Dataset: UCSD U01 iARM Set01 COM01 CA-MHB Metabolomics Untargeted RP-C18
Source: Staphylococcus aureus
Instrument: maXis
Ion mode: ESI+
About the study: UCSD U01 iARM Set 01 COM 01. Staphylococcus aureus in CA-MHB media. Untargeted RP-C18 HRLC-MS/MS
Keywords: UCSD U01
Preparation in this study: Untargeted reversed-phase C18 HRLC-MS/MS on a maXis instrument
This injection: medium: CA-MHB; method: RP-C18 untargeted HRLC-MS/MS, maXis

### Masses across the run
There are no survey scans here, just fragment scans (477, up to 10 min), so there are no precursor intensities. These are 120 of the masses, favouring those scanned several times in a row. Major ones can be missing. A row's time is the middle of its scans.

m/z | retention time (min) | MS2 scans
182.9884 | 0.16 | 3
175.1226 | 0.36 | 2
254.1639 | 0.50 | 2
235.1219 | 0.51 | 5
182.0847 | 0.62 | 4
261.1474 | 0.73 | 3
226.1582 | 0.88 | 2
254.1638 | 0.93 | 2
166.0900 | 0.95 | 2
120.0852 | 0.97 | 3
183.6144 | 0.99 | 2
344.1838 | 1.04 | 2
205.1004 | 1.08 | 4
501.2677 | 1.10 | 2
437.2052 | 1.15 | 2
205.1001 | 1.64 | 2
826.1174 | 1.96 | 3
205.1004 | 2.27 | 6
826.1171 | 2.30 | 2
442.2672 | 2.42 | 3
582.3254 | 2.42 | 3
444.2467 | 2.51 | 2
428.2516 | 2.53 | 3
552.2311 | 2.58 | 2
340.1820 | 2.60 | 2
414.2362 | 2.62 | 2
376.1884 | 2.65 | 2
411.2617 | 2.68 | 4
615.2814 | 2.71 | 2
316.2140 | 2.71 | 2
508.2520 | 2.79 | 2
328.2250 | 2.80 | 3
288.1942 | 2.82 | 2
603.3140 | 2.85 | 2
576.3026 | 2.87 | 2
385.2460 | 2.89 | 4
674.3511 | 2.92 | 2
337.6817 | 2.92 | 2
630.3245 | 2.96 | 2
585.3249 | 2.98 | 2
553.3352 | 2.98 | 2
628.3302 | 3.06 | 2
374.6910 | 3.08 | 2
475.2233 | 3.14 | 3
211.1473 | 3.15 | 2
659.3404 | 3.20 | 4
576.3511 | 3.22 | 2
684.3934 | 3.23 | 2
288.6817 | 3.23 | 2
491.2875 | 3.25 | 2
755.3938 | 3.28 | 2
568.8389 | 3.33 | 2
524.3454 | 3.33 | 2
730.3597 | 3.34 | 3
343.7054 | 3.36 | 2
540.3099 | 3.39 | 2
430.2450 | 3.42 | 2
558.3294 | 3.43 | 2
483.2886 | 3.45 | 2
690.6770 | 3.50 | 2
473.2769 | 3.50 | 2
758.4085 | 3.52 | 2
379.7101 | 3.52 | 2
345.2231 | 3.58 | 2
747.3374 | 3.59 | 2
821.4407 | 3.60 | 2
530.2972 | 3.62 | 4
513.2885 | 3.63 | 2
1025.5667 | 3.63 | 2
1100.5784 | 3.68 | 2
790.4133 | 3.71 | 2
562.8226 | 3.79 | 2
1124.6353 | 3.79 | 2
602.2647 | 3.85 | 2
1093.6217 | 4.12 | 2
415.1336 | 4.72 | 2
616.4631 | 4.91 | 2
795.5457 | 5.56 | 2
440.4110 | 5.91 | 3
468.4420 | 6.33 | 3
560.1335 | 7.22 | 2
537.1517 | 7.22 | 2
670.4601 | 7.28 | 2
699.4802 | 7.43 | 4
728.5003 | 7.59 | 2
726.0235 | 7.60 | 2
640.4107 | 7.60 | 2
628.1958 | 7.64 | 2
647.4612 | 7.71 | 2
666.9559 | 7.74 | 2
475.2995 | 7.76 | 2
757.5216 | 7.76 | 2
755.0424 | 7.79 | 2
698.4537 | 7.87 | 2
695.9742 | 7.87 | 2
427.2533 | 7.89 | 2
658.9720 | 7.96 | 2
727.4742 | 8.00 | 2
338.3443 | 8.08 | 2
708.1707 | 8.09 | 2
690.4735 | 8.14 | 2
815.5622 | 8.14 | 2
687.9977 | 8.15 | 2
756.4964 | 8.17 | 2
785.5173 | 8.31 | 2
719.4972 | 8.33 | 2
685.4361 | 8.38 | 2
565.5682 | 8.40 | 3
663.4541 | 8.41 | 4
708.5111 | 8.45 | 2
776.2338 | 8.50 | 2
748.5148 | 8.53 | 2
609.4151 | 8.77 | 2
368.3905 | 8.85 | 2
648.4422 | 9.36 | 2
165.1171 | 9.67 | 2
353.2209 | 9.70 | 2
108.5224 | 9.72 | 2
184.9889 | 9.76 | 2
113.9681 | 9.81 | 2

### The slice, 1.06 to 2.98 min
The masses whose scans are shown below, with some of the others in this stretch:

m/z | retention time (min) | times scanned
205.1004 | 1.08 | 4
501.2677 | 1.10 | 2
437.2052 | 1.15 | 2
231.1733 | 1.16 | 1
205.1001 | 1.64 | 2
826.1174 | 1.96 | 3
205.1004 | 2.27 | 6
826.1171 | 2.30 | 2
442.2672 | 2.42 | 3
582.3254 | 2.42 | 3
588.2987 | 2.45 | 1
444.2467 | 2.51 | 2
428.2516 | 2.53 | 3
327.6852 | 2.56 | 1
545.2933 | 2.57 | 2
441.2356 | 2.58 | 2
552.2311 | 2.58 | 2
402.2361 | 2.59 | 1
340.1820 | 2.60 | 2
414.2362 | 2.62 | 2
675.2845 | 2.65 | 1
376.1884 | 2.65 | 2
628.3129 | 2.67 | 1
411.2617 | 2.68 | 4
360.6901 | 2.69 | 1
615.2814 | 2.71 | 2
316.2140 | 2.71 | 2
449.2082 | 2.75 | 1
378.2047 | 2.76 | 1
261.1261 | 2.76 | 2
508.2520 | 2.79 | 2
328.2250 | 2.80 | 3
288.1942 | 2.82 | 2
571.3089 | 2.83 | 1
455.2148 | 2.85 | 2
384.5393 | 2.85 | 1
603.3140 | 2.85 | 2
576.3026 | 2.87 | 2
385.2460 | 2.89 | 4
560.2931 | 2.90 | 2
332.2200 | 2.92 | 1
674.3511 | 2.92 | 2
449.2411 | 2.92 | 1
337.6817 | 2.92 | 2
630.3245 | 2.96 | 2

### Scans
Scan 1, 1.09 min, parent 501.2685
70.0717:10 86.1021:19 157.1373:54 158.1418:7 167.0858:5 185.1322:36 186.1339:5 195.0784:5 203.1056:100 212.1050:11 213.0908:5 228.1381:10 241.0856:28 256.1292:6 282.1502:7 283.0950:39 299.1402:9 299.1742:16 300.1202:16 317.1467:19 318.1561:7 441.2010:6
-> Likely formula C21H36N6O8 ([M+H]+, ion C21H37N6O8+). (p = 0.98). Class: Polypeptides.
Peaks:
- m/z 167.0858 C13H11+
- m/z 185.1322 C14H17+
- m/z 213.0908 C14H13O2+
- m/z 228.1381 C15H18NO+
- m/z 241.0856 C15H13O3+
- m/z 256.1292 C11H18N3O4+
- m/z 282.1502 C18H20NO2+
- m/z 283.0950 C12H15N2O6+
- m/z 299.1742 C18H23N2O2+
- m/z 300.1202 C12H18N3O6+
- m/z 317.1467 C12H21N4O6+
- m/z 318.1561 C14H24NO7+
- m/z 441.2010 C19H29N4O8+
Structure candidates for C21H36N6O8 [M+H]+, most likely first:
- CC(C)CC(NC(=O)C(C)N)C(=O)NC(CC(N)=O)C(=O)N1CCCC1C(=O)NC(CO)C(=O)O (in silico), p=0.07
- CCC(C)C(NC(=O)C(C)N)C(=O)NC(CC(N)=O)C(=O)N1CCCC1C(=O)NC(CO)C(=O)O (in silico), p=0.04
- none of these, p=0.89

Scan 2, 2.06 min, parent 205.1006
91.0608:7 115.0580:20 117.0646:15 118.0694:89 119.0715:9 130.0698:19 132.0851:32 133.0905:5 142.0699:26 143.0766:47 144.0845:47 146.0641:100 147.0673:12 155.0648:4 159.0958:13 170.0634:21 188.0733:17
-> Likely formula C11H12N2O2 ([M+H]+, ion C11H13N2O2+). Much of the strong signal is not assigned to this ion.

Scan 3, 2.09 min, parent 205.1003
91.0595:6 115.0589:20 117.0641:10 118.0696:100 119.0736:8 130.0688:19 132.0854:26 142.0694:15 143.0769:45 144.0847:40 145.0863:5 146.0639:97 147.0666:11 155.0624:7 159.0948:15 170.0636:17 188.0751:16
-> Likely formula C11H12N2O2 ([M+H]+, ion C11H13N2O2+). Much of the strong signal is not assigned to this ion.

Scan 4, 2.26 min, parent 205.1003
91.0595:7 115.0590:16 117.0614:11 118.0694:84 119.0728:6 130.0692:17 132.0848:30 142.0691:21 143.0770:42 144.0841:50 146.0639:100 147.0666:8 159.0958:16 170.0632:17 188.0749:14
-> Likely formula C11H12N2O2 ([M+H]+, ion C11H13N2O2+). Much of the strong signal is not assigned to this ion.

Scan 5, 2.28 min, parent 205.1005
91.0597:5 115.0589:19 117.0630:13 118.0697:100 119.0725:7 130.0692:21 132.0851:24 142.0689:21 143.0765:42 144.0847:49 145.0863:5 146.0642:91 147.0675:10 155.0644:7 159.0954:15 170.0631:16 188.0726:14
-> Likely formula C11H12N2O2 ([M+H]+, ion C11H13N2O2+). Much of the strong signal is not assigned to this ion.

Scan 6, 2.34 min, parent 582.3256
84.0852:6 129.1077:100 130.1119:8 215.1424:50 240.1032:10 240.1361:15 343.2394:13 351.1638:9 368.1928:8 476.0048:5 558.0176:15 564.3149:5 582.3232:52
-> Likely formula C26H43N7O8 ([M+H]+, ion C26H44N7O8+).

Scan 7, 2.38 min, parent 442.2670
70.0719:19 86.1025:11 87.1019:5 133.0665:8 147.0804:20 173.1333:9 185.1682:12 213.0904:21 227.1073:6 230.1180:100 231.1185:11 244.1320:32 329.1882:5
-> Likely formula C20H35N5O6 ([M+H]+, ion C20H36N5O6+). A better scan would help confirm this. (p = 0.91).
Peaks:
- m/z 147.0804 C10H11O+
- m/z 173.1333 C13H17+
- m/z 213.0904 C14H13O2+
- m/z 227.1073 C15H15O2+
- m/z 230.1180 C14H16NO2+
- m/z 329.1882 C19H25N2O3+
Structure candidates for C20H35N5O6 [M+H]+, most likely first:
- CCC(C)C(N)C(=O)NC(C(=O)N1CCCC1C(=O)NC(CC(N)=O)C(=O)O)C(C)C (in silico), p=0.07
- CC(C)CC(N)C(=O)NC(C(=O)N1CCCC1C(=O)NC(CC(N)=O)C(=O)O)C(C)C (in silico), p=0.03
- none of these, p=0.90

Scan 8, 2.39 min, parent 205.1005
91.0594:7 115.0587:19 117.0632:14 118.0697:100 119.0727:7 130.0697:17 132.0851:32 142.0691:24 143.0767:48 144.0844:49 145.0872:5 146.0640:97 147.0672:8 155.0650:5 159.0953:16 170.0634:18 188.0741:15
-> Likely formula C11H12N2O2 ([M+H]+, ion C11H13N2O2+). Much of the strong signal is not assigned to this ion.

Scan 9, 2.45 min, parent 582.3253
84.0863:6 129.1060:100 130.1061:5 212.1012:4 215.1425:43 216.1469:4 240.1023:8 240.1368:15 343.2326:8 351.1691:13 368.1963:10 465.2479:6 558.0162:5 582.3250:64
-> Likely formula C26H43N7O8 ([M+H]+, ion C26H44N7O8+).

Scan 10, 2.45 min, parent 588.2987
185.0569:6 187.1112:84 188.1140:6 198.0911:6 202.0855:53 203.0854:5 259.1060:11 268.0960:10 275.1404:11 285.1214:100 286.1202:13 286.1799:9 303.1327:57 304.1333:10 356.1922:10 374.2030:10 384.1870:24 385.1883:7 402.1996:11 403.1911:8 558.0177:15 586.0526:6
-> Likely formula C24H41N7O10 ([M+H]+, ion C24H42N7O10+). (p = 0.95). Class: Carboxylic acids and derivatives.
Peaks:
- m/z 187.1112 C13H15O+
- m/z 198.0911 C13H12NO+
- m/z 202.0855 C12H12NO2+
- m/z 203.0854 C16H11+
- m/z 275.1404 C15H19N2O3+

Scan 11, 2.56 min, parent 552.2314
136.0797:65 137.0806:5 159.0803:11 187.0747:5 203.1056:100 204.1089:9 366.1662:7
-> [M+H]+ of C24H33N5O10; a weak lead is CC(NC(=O)C(N)CC(=O)O)C(=O)NC(Cc1ccc(O)cc1)C(=O)N1CCCC1C(=O)NC(CO)C(=O)O or something close to it. (p = 0.55). Class: Polypeptides.
Peaks:
- m/z 159.0803 C11H11O+
- m/z 187.0747 C12H11O2+
- m/z 366.1662 C17H24N3O6+

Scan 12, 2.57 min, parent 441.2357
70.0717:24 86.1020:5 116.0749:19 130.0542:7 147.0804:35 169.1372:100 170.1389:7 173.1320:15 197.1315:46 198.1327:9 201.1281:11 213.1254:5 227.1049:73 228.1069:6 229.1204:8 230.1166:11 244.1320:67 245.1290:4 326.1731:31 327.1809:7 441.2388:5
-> Likely formula C20H32N4O7 ([M+H]+, ion C20H33N4O7+). A better scan would help confirm this. (p = 0.93).
Peaks:
- m/z 147.0804 C10H11O+
- m/z 173.1320 C13H17+
- m/z 197.1315 C15H17+
- m/z 201.1281 C14H17O+
- m/z 245.1290 C14H17N2O2+
- m/z 326.1731 C15H24N3O5+
- m/z 441.2388 C20H33N4O7+ precursor
Structure candidates for C20H32N4O7 [M+H]+, most likely first:
- CC(C)C(NC(=O)C1CCCN1)C(=O)NC(CCC(=O)O)C(=O)N1CCCC1C(=O)O (in silico), p=0.20
- none of these, p=0.80

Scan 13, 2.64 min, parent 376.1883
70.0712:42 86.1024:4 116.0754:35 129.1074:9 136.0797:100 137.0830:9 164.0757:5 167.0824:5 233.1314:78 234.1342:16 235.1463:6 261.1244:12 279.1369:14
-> Composition C19H26N3O5+; not identified further. Much of the strong signal is not assigned to this ion.

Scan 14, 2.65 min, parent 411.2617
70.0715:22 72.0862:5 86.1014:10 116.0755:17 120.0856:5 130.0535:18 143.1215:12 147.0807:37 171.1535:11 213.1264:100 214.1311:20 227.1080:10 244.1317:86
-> [M+H]+ of C20H34N4O5; a weak lead is CC(C)C(N)C(=O)NC(C(=O)N1CCCC1C(=O)N1CCCC1C(=O)O)C(C)C or something close to it. (p = 0.69).
Peaks:
- m/z 147.0807 C10H11O+

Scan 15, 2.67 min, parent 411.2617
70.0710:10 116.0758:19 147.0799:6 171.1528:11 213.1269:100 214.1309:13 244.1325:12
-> [M+H]+ of C20H34N4O5; probably CC(C)C(N)C(=O)NC(C(=O)N1CCCC1C(=O)N1CCCC1C(=O)O)C(C)C or a near isomer. (p = 0.74).
Peaks:
- m/z 147.0799 C10H11O+
- m/z 213.1269 C15H17O+

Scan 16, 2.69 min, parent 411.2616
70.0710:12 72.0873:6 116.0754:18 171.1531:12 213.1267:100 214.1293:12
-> [M+H]+ of C20H34N4O5; a weak lead is CC(C)C(N)C(=O)NC(C(=O)N1CCCC1C(=O)N1CCCC1C(=O)O)C(C)C or something close to it. A better scan would help confirm this. (p = 0.65).
Peaks:
- m/z 213.1267 C15H17O+

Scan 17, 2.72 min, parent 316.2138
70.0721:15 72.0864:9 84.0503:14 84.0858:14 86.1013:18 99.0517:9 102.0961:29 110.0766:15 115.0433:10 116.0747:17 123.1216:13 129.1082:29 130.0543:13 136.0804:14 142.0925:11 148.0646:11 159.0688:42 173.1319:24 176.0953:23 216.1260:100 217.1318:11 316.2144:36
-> Ion formula probably C16H30NO5+. A better scan would help confirm this. Much of the strong signal is not assigned to this ion.

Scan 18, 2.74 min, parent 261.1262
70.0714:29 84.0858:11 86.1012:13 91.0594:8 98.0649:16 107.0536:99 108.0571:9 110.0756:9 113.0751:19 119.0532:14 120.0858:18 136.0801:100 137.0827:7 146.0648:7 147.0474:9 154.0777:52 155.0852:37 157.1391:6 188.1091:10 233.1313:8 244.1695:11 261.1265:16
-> Ion formula probably C14H17N2O3+. A better scan would help confirm this. Much of the strong signal is not assigned to this ion.

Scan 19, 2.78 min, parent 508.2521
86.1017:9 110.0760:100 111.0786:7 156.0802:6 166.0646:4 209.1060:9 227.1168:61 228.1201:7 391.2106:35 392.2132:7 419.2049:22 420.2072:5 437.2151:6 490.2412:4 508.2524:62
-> Likely formula C22H33N7O7 ([M+H]+, ion C22H34N7O7+). (p = 0.88).
Peaks:
- m/z 156.0802 C11H10N+
- m/z 166.0646 C12H8N+
- m/z 209.1060 C14H13N2+
- m/z 391.2106 C18H27N6O4+
- m/z 419.2049 C19H27N6O5+
- m/z 437.2151 C19H29N6O6+
- m/z 490.2412 C22H32N7O6+
- m/z 508.2524 C22H34N7O7+ precursor
Structure candidates for C22H33N7O7 [M+H]+, most likely first:
- CC(C)CC(NC(=O)CNC(=O)C1CCC(=O)N1)C(=O)NC(Cc1cnc[nH]1)C(=O)NC(C)C(=O)O (in silico), p=0.12
- CCC(C)C(NC(=O)CNC(=O)C1CCC(=O)N1)C(=O)NC(Cc1cnc[nH]1)C(=O)NC(C)C(=O)O (in silico), p=0.07
- none of these, p=0.81

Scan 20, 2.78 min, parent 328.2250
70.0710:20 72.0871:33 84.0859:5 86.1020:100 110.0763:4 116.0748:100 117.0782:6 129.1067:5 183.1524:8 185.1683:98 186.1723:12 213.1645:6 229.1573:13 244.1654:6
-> Ion formula probably C16H30N3O4+. Much of the strong signal is not assigned to this ion.

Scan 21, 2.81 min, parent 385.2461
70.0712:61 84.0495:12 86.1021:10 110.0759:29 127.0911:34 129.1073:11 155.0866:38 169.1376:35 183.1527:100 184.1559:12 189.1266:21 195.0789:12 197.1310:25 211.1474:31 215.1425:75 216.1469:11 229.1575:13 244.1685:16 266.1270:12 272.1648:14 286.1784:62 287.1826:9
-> Likely formula C18H32N4O5 ([M+H]+, ion C18H33N4O5+).

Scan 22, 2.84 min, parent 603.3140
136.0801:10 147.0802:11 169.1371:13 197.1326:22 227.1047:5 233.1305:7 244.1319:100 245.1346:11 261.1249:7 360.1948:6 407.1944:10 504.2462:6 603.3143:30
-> [M+H]+ of C29H42N6O8; probably CC(C)C(N)C(=O)N1CCCC1C(=O)NC(Cc1ccc(O)cc1)C(=O)N1CCCC1C(=O)NC(CCC(N)=O)C(=O)O or a near isomer. (p = 0.77). Class: Polypeptides.
Peaks:
- m/z 147.0802 C10H11O+
- m/z 197.1326 C15H17+
- m/z 233.1305 C13H17N2O2+
- m/z 261.1249 C14H17N2O3+
- m/z 504.2462 C24H34N5O7+
- m/z 603.3143 C29H43N6O8+ precursor

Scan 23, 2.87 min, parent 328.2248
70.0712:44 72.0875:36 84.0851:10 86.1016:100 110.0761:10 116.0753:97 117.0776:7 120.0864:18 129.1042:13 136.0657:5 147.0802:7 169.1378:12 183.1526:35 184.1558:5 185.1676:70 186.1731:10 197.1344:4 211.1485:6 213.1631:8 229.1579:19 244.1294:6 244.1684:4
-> Ion formula probably C16H30N3O4+. Much of the strong signal is not assigned to this ion.

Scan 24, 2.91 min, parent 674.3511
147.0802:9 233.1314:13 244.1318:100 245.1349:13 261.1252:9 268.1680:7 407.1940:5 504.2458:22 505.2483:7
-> [M+H]+ of C32H47N7O9; a weak lead is CC(N)C(=O)NC(C(=O)N1CCCC1C(=O)NC(Cc1ccc(O)cc1)C(=O)N1CCCC1C(=O)NC(CCC(N)=O)C(=O)O)C(C)C or something close to it. (p = 0.51).
Peaks:
- m/z 147.0802 C10H11O+
- m/z 233.1314 C18H17+
- m/z 261.1252 C14H17N2O3+

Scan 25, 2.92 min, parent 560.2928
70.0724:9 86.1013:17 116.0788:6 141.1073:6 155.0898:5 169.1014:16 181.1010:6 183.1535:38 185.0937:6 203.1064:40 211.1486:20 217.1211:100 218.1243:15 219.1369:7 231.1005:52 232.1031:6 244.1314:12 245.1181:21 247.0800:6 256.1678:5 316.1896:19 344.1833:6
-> Likely formula C24H41N5O10 ([M+H]+, ion C24H42N5O10+). A better scan would help confirm this. (p = 0.91).
Peaks:
- m/z 169.1014 C13H13+
- m/z 181.1010 C14H13+
- m/z 185.0937 C8H13N2O3+
- m/z 203.1064 C13H15O2+
- m/z 211.1486 C16H19+
- m/z 245.1181 C15H17O3+
- m/z 344.1833 C15H26N3O6+
Structure candidates for C24H41N5O10 [M+H]+, most likely first:
- CCC(C)C(NC(=O)C(CCC(=O)O)NC(=O)C(N)C(C)O)C(=O)N1CCCC1C(=O)NC(C(=O)O)C(C)O (in silico), p=0.11
- CC(C)CC(NC(=O)C(CCC(=O)O)NC(=O)C(N)C(C)O)C(=O)N1CCCC1C(=O)NC(C(=O)O)C(C)O (in silico), p=0.07
- none of these, p=0.82

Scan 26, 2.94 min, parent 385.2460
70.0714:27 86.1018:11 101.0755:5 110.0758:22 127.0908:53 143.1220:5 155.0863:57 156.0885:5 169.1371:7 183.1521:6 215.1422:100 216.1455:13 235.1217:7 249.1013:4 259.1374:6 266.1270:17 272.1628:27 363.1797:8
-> Likely formula C18H32N4O5 ([M+H]+, ion C18H33N4O5+). A better scan would help confirm this. (p = 0.83).
Peaks:
- m/z 155.0863 C12H11+
- m/z 215.1422 C15H19O+

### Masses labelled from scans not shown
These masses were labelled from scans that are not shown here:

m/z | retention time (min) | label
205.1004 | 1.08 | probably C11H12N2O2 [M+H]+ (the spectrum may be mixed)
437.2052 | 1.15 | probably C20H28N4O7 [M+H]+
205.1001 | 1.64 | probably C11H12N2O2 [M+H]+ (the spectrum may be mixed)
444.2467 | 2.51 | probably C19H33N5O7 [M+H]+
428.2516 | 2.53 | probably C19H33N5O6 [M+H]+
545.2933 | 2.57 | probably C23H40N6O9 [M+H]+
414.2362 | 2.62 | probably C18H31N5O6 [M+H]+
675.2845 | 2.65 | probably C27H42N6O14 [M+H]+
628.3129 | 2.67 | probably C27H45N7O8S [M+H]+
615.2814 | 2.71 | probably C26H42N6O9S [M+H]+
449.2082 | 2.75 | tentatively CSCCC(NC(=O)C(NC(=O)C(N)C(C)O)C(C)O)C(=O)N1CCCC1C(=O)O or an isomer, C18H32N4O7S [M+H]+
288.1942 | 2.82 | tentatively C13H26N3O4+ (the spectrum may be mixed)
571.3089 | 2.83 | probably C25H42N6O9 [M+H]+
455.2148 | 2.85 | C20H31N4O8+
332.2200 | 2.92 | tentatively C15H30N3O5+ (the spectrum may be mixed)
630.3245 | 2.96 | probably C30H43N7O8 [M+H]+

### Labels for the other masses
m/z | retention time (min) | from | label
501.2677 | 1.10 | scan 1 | probably C21H36N6O8 [M+H]+
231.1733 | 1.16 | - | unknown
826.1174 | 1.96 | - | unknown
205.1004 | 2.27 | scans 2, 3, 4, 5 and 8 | probably C11H12N2O2 [M+H]+ (the spectrum may be mixed)
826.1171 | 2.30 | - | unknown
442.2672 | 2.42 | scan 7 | probably C20H35N5O6 [M+H]+
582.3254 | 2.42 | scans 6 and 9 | probably C26H43N7O8 [M+H]+
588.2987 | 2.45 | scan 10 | probably C24H41N7O10 [M+H]+
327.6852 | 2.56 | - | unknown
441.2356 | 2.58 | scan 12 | probably C20H32N4O7 [M+H]+
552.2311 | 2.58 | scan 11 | tentatively CC(NC(=O)C(N)CC(=O)O)C(=O)NC(Cc1ccc(O)cc1)C(=O)N1CCCC1C(=O)NC(CO)C(=O)O or an isomer, C24H33N5O10 [M+H]+
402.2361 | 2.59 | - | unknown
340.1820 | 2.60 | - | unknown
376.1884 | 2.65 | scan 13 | probably C19H26N3O5+ (the spectrum may be mixed)
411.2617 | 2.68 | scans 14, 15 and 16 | likely CC(C)C(N)C(=O)NC(C(=O)N1CCCC1C(=O)N1CCCC1C(=O)O)C(C)C or an isomer, C20H34N4O5 [M+H]+
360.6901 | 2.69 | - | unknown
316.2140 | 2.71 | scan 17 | tentatively C16H30NO5+ (the spectrum may be mixed)
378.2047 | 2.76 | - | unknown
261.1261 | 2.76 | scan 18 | tentatively C14H17N2O3+ (the spectrum may be mixed)
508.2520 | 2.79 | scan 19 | probably C22H33N7O7 [M+H]+
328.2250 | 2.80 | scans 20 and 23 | tentatively C16H30N3O4+ (the spectrum may be mixed)
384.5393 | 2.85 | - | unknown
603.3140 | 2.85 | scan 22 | likely CC(C)C(N)C(=O)N1CCCC1C(=O)NC(Cc1ccc(O)cc1)C(=O)N1CCCC1C(=O)NC(CCC(N)=O)C(=O)O or an isomer, C29H42N6O8 [M+H]+
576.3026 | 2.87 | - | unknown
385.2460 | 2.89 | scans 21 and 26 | probably C18H32N4O5 [M+H]+
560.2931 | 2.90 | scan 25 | probably C24H41N5O10 [M+H]+
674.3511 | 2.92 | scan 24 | tentatively CC(N)C(=O)NC(C(=O)N1CCCC1C(=O)NC(Cc1ccc(O)cc1)C(=O)N1CCCC1C(=O)NC(CCC(N)=O)C(=O)O)C(C)C or an isomer, C32H47N7O9 [M+H]+
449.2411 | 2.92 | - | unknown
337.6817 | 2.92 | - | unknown